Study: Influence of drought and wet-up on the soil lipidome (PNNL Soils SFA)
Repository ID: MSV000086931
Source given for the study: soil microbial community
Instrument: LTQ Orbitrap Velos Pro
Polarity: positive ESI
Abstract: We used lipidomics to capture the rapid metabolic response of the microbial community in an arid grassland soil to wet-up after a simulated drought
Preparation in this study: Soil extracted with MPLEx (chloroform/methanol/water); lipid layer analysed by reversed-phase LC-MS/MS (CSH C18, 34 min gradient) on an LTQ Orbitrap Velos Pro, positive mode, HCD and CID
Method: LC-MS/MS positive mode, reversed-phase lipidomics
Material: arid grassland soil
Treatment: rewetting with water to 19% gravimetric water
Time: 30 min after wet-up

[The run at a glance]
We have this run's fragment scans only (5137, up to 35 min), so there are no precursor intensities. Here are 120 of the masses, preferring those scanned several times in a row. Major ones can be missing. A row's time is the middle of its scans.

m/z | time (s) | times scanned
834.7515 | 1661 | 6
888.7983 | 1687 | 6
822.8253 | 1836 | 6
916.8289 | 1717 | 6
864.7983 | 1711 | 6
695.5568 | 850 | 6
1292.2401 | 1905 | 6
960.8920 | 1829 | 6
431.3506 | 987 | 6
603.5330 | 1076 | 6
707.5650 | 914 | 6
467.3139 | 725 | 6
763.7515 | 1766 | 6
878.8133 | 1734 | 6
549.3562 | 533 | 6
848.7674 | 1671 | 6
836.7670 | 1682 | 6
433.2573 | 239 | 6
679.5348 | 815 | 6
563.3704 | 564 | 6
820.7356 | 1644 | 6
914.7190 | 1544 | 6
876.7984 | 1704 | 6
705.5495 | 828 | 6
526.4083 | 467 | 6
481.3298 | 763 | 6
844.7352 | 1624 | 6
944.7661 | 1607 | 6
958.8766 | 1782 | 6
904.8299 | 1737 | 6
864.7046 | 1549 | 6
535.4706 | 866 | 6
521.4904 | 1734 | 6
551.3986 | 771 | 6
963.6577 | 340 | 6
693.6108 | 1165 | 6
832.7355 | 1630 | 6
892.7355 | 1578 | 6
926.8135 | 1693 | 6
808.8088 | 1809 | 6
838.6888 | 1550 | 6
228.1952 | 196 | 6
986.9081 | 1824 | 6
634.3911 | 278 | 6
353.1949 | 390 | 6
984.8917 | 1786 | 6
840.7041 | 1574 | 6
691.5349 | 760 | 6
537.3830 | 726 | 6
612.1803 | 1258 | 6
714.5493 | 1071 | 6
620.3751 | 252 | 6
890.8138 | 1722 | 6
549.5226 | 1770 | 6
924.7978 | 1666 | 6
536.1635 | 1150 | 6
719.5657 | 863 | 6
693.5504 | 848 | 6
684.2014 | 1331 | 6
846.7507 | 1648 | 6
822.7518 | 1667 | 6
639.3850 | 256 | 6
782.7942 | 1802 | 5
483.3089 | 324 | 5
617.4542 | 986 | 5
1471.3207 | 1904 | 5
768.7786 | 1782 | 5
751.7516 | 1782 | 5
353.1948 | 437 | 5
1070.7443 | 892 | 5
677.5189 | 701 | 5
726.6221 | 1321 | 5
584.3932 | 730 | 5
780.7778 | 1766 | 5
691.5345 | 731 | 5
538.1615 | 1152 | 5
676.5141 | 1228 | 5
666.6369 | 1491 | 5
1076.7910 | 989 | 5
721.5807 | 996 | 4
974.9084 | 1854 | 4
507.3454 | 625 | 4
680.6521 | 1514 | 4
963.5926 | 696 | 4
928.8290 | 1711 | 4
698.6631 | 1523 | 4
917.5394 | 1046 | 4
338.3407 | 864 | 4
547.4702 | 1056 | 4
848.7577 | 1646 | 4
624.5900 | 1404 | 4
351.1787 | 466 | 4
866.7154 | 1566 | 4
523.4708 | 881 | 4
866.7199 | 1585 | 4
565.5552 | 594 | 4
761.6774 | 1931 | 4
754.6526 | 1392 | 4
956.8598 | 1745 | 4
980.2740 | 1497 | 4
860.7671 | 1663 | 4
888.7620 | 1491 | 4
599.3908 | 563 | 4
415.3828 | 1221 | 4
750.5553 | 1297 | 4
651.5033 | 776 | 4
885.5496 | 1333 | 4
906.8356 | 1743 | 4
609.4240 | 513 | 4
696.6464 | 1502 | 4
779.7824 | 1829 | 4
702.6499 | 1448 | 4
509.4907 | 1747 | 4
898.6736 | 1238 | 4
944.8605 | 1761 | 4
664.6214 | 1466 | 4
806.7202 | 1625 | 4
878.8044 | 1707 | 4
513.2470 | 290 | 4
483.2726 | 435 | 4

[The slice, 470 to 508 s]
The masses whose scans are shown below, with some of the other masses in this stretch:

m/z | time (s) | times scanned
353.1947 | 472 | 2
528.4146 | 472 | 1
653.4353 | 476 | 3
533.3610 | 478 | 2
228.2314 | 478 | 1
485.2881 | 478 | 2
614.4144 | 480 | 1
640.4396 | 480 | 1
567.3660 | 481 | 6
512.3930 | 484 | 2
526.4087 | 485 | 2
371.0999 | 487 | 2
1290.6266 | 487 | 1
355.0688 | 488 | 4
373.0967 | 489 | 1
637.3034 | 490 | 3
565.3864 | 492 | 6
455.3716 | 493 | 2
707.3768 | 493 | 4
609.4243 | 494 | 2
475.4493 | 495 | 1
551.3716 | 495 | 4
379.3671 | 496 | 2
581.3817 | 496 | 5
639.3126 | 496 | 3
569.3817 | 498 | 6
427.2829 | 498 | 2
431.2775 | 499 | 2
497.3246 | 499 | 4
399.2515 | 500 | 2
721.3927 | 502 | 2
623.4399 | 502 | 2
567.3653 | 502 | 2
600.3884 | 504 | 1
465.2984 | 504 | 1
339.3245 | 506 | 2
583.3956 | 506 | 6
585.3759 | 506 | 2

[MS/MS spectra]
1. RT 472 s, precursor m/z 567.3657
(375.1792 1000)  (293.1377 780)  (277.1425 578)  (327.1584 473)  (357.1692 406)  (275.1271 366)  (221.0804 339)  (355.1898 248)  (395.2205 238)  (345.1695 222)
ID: Ion C35H51O6+, likely [M+H]+ of C35H50O6; structure open.
Annotated peaks:
  m/z 221.0804 C12H13O4+
  m/z 275.1271 C16H19O4+
  m/z 277.1425 C16H21O4+
  m/z 293.1377 C16H21O5+
  m/z 327.1584 C20H23O4+
  m/z 345.1695 C20H25O5+
  m/z 355.1898 C22H27O4+
  m/z 357.1692 C21H25O5+
  m/z 375.1792 C21H27O6+ loss of C14H24
  m/z 395.2205 C25H31O4+ loss of C10H20O2

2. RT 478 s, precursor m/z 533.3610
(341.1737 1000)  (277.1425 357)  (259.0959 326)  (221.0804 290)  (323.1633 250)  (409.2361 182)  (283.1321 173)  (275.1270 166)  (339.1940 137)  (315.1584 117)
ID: Best ion formula, uncertain: C35H49O4+. Another ion of the same compound would help confirm this.
Annotated peaks:
  m/z 221.0804 C12H13O4+
  m/z 259.0959 C15H15O4+
  m/z 275.1270 C16H19O4+
  m/z 277.1425 C16H21O4+
  m/z 283.1321 C18H19O3+
  m/z 315.1584 C19H23O4+
  m/z 323.1633 C21H23O3+
  m/z 339.1940 C22H27O3+ loss of C13H22O
  m/z 341.1737 C21H25O4+ loss of C14H24
  m/z 409.2361 C26H33O4+ loss of C9H16

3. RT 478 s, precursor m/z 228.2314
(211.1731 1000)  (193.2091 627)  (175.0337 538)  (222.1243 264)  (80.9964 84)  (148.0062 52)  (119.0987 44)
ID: Best ion formula, uncertain: C14H30NO+. This scan alone may not settle the call. Much of the strong signal is not assigned to this ion.

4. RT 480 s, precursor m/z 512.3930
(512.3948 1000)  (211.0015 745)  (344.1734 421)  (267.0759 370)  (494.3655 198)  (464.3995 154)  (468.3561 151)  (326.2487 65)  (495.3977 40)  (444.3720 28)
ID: Best ion formula, uncertain: C29H54NO6+. This scan alone may not settle the call.

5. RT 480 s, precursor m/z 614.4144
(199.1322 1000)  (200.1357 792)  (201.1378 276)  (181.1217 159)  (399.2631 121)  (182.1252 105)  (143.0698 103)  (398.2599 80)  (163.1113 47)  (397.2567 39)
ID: Best ion formula, uncertain: C33H58NO9+. The selected precursor is its M+2 isotope peak.

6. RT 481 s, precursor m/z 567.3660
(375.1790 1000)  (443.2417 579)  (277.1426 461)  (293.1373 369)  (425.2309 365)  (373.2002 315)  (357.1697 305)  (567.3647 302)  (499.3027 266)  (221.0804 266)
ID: The ion is C35H51O6+.
Annotated peaks:
  m/z 221.0804 C12H13O4+
  m/z 277.1426 C16H21O4+
  m/z 293.1373 C16H21O5+
  m/z 357.1697 C21H25O5+
  m/z 373.2002 C22H29O5+ loss of C13H22O
  m/z 375.1790 C21H27O6+ loss of C14H24
  m/z 425.2309 C26H33O5+ loss of C9H18O
  m/z 443.2417 C26H35O6+ loss of C9H16
  m/z 499.3027 C30H43O6+ loss of C5H8
  m/z 567.3647 C35H51O6+ precursor

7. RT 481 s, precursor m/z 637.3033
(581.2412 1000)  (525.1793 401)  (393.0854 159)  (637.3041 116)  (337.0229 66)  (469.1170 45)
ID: Neutral losses: C4H8 to 581.2412. Candidate ion formulas, none certain: C29H49O15+, score 0.83. If right, neutral C29H48O15, [M+H]+. If C29H49O15+: assigned ions: 581.2412 C25H41O15+, 525.1793 C21H33O15+, 469.1170 C17H25O15+, 393.0854 C11H21O15+.

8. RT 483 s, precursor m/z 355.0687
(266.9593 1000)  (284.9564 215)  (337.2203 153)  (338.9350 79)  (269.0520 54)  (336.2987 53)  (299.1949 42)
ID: Reads as inorganic or metal-containing ion.

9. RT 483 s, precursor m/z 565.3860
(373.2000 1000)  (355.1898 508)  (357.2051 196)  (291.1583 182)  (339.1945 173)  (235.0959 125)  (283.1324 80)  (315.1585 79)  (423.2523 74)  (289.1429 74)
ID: Best ion formula, uncertain: C36H53O5+. Likely class: Prenol lipids.
Annotated peaks:
  m/z 235.0959 C13H15O4+
  m/z 283.1324 C18H19O3+
  m/z 289.1429 C17H21O4+
  m/z 291.1583 C17H23O4+
  m/z 315.1585 C19H23O4+
  m/z 339.1945 C22H27O3+
  m/z 355.1898 C22H27O4+
  m/z 357.2051 C22H29O4+
  m/z 373.2000 C22H29O5+ loss of C14H24
  m/z 423.2523 C27H35O4+ loss of C9H18O

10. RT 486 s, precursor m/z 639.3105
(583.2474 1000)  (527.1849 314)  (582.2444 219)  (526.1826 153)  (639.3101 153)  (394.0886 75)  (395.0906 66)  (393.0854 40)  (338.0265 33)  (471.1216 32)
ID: Neutral losses: C4H8 to 583.2474. Candidate ion formulas, none certain: C31H47N2O12+, score 0.09.

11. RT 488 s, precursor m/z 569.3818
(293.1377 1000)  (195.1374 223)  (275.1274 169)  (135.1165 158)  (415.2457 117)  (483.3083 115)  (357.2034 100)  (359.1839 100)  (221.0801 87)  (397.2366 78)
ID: Ion C35H53O6+, likely [M+H]+ of C35H52O6; structure open.
Annotated peaks:
  m/z 135.1165 C10H15+
  m/z 195.1374 C12H19O2+
  m/z 221.0801 C12H13O4+
  m/z 275.1274 C16H19O4+
  m/z 293.1377 C16H21O5+
  m/z 357.2034 C22H29O4+
  m/z 359.1839 C21H27O5+
  m/z 397.2366 C25H33O4+ loss of C10H20O2
  m/z 415.2457 C25H35O5+ loss of C10H18O
  m/z 483.3083 C30H43O5+ loss of C5H10O

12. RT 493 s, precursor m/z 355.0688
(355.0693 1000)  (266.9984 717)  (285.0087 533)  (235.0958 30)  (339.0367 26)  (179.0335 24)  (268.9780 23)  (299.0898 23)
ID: Reads as siloxane background ion.

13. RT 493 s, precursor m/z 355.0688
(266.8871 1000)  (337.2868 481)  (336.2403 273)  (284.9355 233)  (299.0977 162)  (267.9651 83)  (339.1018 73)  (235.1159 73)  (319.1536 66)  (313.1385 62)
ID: Reads as siloxane background ion. This scan alone may not settle the call.

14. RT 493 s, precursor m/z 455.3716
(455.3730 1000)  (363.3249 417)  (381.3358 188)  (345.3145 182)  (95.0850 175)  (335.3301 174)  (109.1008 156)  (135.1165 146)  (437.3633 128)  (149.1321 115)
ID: Best ion formula, uncertain: C27H51O5+.
Annotated peaks:
  m/z 95.0850 C7H11+
  m/z 109.1008 C8H13+
  m/z 135.1165 C10H15+
  m/z 149.1321 C11H17+
  m/z 335.3301 C23H43O+ loss of C4H8O4
  m/z 345.3145 C24H41O+
  m/z 363.3249 C24H43O2+ loss of C3H8O3
  m/z 381.3358 C24H45O3+ loss of C3H6O2
  m/z 437.3633 C27H49O4+ loss of H2O
  m/z 455.3730 C27H51O5+ precursor

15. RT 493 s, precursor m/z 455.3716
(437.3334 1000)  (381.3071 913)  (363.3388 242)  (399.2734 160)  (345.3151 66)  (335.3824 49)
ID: Best ion formula, uncertain: C27H51O5+. This scan alone may not settle the call. Much of the strong signal is not assigned to this ion.

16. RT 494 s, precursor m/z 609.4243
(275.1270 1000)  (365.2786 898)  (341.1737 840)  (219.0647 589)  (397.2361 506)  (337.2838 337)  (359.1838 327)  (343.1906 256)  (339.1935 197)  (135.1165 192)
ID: Small ions: 135.1165 C10H15+. Candidate ion formulas, none certain: C37H57N2O5+, score 0.25.

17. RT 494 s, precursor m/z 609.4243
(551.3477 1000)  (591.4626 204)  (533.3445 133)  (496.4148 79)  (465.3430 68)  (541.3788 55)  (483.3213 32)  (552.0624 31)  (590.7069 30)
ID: Candidate ion formulas, none certain: C37H57N2O5+, score 0.16.

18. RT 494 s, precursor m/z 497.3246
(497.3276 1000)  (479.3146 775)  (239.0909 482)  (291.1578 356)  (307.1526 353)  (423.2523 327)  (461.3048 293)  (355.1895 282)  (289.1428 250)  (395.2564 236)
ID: The ion is C31H45O5+.
Annotated peaks:
  m/z 239.0909 C12H15O5+
  m/z 289.1428 C17H21O4+
  m/z 291.1578 C17H23O4+
  m/z 307.1526 C17H23O5+ loss of C14H22
  m/z 355.1895 C22H27O4+ loss of C9H18O
  m/z 395.2564 C26H35O3+ loss of C5H10O2
  m/z 423.2523 C27H35O4+ loss of C4H10O
  m/z 461.3048 C31H41O3+ loss of 2 H2O
  m/z 479.3146 C31H43O4+ loss of H2O
  m/z 497.3276 C31H45O5+ precursor

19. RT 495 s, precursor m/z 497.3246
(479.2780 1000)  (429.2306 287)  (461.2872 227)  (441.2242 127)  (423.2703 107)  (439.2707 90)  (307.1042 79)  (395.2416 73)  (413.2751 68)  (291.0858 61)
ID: The ion is C31H45O5+. This scan alone may not settle the call. Much of the strong signal is not assigned to this ion.

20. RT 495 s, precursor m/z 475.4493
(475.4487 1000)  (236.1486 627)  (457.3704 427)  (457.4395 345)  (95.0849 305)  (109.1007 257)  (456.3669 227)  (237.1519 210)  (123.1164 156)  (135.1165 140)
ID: Best ion formula, uncertain: C32H59O2+.
Annotated peaks:
  m/z 95.0849 C7H11+
  m/z 109.1007 C8H13+
  m/z 123.1164 C9H15+
  m/z 135.1165 C10H15+
  m/z 457.4395 C32H57O+ loss of H2O
  m/z 475.4487 C32H59O2+ precursor

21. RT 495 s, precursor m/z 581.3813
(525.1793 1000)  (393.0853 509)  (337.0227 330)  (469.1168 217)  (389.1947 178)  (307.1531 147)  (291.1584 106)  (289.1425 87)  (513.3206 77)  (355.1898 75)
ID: Best ion formula, uncertain: C36H53O6+. This scan alone may not settle the call. Much of the strong signal is not assigned to this ion.

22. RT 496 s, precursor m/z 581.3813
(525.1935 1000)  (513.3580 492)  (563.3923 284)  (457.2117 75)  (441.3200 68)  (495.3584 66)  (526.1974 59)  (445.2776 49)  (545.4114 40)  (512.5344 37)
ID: Best ion formula, uncertain: C36H53O6+. Much of the strong signal is not assigned to this ion.

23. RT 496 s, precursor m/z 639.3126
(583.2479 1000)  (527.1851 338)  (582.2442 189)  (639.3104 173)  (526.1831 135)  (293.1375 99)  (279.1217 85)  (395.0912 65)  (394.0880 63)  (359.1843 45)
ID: Candidate ion formulas, none certain: C34H48NaO10+, score 0.27.

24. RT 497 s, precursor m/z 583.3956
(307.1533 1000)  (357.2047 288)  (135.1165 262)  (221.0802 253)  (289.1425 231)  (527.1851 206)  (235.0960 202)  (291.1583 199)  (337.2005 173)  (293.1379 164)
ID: Small ions: 135.1165 C10H15+. Candidate ion formulas, none certain: C36H55O6+, score 0.26.

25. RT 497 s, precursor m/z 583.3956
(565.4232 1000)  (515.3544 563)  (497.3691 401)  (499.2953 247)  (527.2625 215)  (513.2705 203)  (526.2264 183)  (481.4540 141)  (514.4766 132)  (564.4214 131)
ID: Best ion formula, uncertain: C36H55O6+. This scan alone may not settle the call. Much of the strong signal is not assigned to this ion.

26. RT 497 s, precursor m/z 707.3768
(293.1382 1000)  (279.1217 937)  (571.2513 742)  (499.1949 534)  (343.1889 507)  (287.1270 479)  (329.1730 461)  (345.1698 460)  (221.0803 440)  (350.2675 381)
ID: Candidate ion formulas, none certain: C41H55O10+, score 0.64. If right, neutral C41H54O10, [M+H]+. If C41H55O10+: assigned product ions: 571.2513 C31H39O10+, 499.1949 C27H31O9+, 345.1698 C20H25O5+, 343.1889 C21H27O4+, 329.1730 C20H25O4+, 293.1382 C16H21O5+, 287.1270 C17H19O4+, 279.1217 C15H19O5+, 221.0803 C12H13O4+.

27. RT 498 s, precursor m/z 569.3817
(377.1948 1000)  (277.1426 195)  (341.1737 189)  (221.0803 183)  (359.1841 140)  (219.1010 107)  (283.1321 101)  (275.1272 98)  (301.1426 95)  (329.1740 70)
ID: Ion C35H53O6+, likely [M+H]+ of C35H52O6; structure open.
Annotated peaks:
  m/z 219.1010 C13H15O3+
  m/z 221.0803 C12H13O4+
  m/z 275.1272 C16H19O4+
  m/z 277.1426 C16H21O4+
  m/z 283.1321 C18H19O3+
  m/z 301.1426 C18H21O4+
  m/z 329.1740 C20H25O4+
  m/z 341.1737 C21H25O4+
  m/z 359.1841 C21H27O5+
  m/z 377.1948 C21H29O6+ loss of C14H24

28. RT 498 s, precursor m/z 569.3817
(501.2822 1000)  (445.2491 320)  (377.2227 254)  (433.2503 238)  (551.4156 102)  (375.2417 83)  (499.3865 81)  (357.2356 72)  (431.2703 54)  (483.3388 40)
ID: The ion is C35H53O6+. This scan alone may not settle the call. Much of the strong signal is not assigned to this ion.

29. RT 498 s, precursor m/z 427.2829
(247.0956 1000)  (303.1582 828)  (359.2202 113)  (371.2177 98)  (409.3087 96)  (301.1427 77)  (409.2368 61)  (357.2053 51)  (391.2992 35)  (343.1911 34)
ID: Best ion formula, uncertain: C27H39O4+.
Annotated peaks:
  m/z 247.0956 C14H15O4+ loss of C13H24
  m/z 301.1427 C18H21O4+ loss of C9H18
  m/z 303.1582 C18H23O4+ loss of C9H16
  m/z 357.2053 C22H29O4+ loss of C5H10
  m/z 359.2202 C22H31O4+ loss of C5H8

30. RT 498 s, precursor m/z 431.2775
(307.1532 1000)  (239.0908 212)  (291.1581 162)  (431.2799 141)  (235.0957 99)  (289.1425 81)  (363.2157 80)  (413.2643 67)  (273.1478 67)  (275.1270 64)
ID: The ion is C26H39O5+.
Annotated peaks:
  m/z 235.0957 C13H15O4+ loss of C13H24O
  m/z 239.0908 C12H15O5+ loss of C14H24
  m/z 273.1478 C17H21O3+ loss of C9H18O2
  m/z 275.1270 C16H19O4+ loss of C10H20O
  m/z 289.1425 C17H21O4+ loss of C9H18O
  m/z 291.1581 C17H23O4+ loss of C9H16O
  m/z 307.1532 C17H23O5+ loss of C9H16
  m/z 363.2157 C21H31O5+ loss of C5H8
  m/z 431.2799 C26H39O5+ precursor

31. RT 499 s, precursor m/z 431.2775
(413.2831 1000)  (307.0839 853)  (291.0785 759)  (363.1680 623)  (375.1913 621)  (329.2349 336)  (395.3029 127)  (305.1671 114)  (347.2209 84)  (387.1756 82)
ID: The ion is C26H39O5+. This scan alone may not settle the call. Much of the strong signal is not assigned to this ion.

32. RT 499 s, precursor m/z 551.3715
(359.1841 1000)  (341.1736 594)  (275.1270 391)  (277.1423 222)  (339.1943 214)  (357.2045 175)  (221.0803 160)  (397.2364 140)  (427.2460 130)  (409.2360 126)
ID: Ion C35H51O5+, likely [M+H]+ of C35H50O5; structure open.
Annotated peaks:
  m/z 221.0803 C12H13O4+
  m/z 275.1270 C16H19O4+
  m/z 277.1423 C16H21O4+
  m/z 339.1943 C22H27O3+
  m/z 341.1736 C21H25O4+
  m/z 357.2045 C22H29O4+ loss of C13H22O
  m/z 359.1841 C21H27O5+ loss of C14H24
  m/z 397.2364 C25H33O4+ loss of C10H18O
  m/z 409.2360 C26H33O4+ loss of C9H18O
  m/z 427.2460 C26H35O5+ loss of C9H16

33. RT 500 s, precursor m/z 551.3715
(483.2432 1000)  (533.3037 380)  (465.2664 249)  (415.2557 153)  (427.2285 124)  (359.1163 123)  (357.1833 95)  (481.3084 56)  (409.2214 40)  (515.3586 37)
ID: Best ion formula, uncertain: C35H51O5+. This scan alone may not settle the call. Much of the strong signal is not assigned to this ion.

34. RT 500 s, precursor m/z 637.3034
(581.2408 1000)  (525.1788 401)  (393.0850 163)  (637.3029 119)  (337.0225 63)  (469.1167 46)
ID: Neutral losses: C4H8 to 581.2408. Candidate ion formulas, none certain: C29H49O15+, score 0.88. If right, neutral C29H48O15, [M+H]+. If C29H49O15+: assigned product ions: 581.2408 C25H41O15+, 525.1788 C21H33O15+, 469.1167 C17H25O15+, 393.0850 C11H21O15+.

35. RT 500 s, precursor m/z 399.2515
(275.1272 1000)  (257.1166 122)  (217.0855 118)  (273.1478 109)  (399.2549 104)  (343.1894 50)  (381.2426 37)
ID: The ion is C25H35O4+.
Annotated peaks:
  m/z 217.0855 C13H13O3+ loss of C12H22O
  m/z 257.1166 C16H17O3+ loss of C9H18O
  m/z 273.1478 C17H21O3+ loss of C8H14O
  m/z 275.1272 C16H19O4+ loss of C9H16
  m/z 343.1894 C21H27O4+ loss of C4H8
  m/z 399.2549 C25H35O4+ precursor

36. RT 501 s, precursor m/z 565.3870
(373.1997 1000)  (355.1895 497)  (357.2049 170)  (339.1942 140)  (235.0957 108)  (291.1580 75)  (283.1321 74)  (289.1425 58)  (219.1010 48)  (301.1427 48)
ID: Best ion formula, uncertain: C36H53O5+. Likely class: Prenol lipids.
Annotated peaks:
  m/z 219.1010 C13H15O3+
  m/z 235.0957 C13H15O4+
  m/z 283.1321 C18H19O3+
  m/z 289.1425 C17H21O4+
  m/z 291.1580 C17H23O4+
  m/z 301.1427 C18H21O4+
  m/z 339.1942 C22H27O3+
  m/z 355.1895 C22H27O4+
  m/z 357.2049 C22H29O4+
  m/z 373.1997 C22H29O5+ loss of C14H24

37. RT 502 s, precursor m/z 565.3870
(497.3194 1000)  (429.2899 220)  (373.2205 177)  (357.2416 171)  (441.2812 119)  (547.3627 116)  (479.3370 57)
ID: Best ion formula, uncertain: C36H53O5+. This scan alone may not settle the call. Much of the strong signal is not assigned to this ion.

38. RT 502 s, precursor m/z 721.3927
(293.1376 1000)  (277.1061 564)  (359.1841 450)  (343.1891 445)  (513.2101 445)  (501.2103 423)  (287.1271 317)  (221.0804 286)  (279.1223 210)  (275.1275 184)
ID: Candidate ion formulas, none certain: C42H57O10+, score 0.64. If right, neutral C42H56O10, [M+H]+. If C42H57O10+: assigned ions: 513.2101 C28H33O9+, 501.2103 C27H33O9+, 359.1841 C21H27O5+, 343.1891 C21H27O4+, 293.1376 C16H21O5+, 287.1271 C17H19O4+, 279.1223 C15H19O5+, 277.1061 C15H17O5+, 275.1275 C16H19O4+, 221.0804 C12H13O4+.

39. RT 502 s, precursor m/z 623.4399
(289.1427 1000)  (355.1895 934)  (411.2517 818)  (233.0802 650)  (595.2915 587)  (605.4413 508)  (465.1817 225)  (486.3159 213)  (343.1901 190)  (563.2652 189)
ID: Unknown.

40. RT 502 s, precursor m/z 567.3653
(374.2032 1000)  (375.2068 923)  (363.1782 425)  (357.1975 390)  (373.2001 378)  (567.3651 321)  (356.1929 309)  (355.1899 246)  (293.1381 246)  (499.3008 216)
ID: Ion C35H51O6+, likely [M+H]+ of C35H50O6; structure open. Much of the strong signal is not assigned to this ion.

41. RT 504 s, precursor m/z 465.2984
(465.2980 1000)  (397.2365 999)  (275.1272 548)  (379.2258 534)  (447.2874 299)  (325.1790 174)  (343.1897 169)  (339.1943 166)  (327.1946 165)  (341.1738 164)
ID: Best ion formula, uncertain: C30H41O4+.
Annotated peaks:
  m/z 275.1272 C16H19O4+ loss of C14H22
  m/z 325.1790 C21H25O3+ loss of C9H16O
  m/z 327.1946 C21H27O3+ loss of C9H14O
  m/z 339.1943 C22H27O3+ loss of C8H14O
  m/z 341.1738 C21H25O4+ loss of C9H16
  m/z 343.1897 C21H27O4+ loss of C9H14
  m/z 379.2258 C25H31O3+ loss of C5H10O
  m/z 397.2365 C25H33O4+ loss of C5H8
  m/z 447.2874 C30H39O3+ loss of H2O
  m/z 465.2980 C30H41O4+ precursor

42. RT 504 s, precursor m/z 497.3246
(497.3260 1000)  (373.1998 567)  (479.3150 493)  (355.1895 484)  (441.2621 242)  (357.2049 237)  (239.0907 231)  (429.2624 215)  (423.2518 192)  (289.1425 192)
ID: The ion is C31H45O5+.
Annotated peaks:
  m/z 239.0907 C12H15O5+
  m/z 289.1425 C17H21O4+
  m/z 355.1895 C22H27O4+ loss of C9H18O
  m/z 357.2049 C22H29O4+ loss of C9H16O
  m/z 373.1998 C22H29O5+ loss of C9H16
  m/z 423.2518 C27H35O4+ loss of C4H10O
  m/z 429.2624 C26H37O5+ loss of C5H8
  m/z 441.2621 C27H37O5+ loss of C4H8
  m/z 479.3150 C31H43O4+ loss of H2O
  m/z 497.3260 C31H45O5+ precursor

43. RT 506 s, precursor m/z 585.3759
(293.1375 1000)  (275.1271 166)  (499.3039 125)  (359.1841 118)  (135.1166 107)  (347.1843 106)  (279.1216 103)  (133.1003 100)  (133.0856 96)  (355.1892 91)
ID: Best ion formula, uncertain: C35H53O7+.
Annotated peaks:
  m/z 133.1003 C10H13+
  m/z 135.1166 C10H15+
  m/z 275.1271 C16H19O4+
  m/z 279.1216 C15H19O5+
  m/z 293.1375 C16H21O5+
  m/z 347.1843 C20H27O5+
  m/z 355.1892 C22H27O4+
  m/z 359.1841 C21H27O5+
  m/z 499.3039 C30H43O6+ loss of C5H10O

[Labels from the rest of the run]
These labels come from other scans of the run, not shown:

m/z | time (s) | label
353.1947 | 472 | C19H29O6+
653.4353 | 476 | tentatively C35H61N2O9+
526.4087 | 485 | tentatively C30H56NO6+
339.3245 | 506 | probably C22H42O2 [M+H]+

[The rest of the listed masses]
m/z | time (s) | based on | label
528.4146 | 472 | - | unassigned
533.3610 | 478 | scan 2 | tentatively C35H49O4+
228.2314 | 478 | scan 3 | tentatively C14H30NO+ (the spectrum may be mixed)
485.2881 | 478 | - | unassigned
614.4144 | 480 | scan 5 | perhaps an isotope peak of C33H58NO9+
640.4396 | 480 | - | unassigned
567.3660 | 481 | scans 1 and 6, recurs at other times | probably C35H50O6 [M+H]+ (perhaps background, or a peak's tail)
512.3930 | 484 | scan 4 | tentatively C29H54NO6+
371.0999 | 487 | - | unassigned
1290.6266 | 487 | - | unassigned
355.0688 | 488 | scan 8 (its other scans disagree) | probably an inorganic or metal-containing ion
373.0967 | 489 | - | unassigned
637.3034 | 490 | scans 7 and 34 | unassigned
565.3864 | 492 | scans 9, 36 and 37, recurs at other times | tentatively C36H53O5+ (perhaps background, or a peak's tail)
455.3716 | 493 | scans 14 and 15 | tentatively C27H51O5+
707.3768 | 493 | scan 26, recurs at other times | unassigned (perhaps background, or a peak's tail)
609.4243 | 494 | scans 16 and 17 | unassigned
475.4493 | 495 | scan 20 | tentatively C32H59O2+
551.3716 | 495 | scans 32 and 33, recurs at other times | probably C35H50O5 [M+H]+ (perhaps background, or a peak's tail)
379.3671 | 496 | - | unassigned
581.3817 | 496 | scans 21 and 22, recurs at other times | tentatively C36H53O6+ (the spectrum may be mixed) (perhaps background, or a peak's tail)
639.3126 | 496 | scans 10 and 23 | unassigned
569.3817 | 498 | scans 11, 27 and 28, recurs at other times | probably C35H52O6 [M+H]+ (perhaps background, or a peak's tail)
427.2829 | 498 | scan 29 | tentatively C27H39O4+
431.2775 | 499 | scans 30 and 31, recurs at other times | C26H39O5+ (perhaps background, or a peak's tail)
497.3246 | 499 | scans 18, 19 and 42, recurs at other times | C31H45O5+ (perhaps background, or a peak's tail)
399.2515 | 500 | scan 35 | C25H35O4+
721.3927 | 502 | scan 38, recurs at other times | unassigned (perhaps background, or a peak's tail)
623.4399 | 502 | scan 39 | unassigned
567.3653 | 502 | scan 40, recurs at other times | probably C35H50O6 [M+H]+ (the spectrum may be mixed) (perhaps background, or a peak's tail)
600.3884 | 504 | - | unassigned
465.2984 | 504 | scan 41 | tentatively C30H41O4+
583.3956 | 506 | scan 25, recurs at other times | tentatively C36H55O6+ (the spectrum may be mixed) (perhaps background, or a peak's tail)
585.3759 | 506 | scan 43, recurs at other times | tentatively C35H53O7+ (perhaps background, or a peak's tail)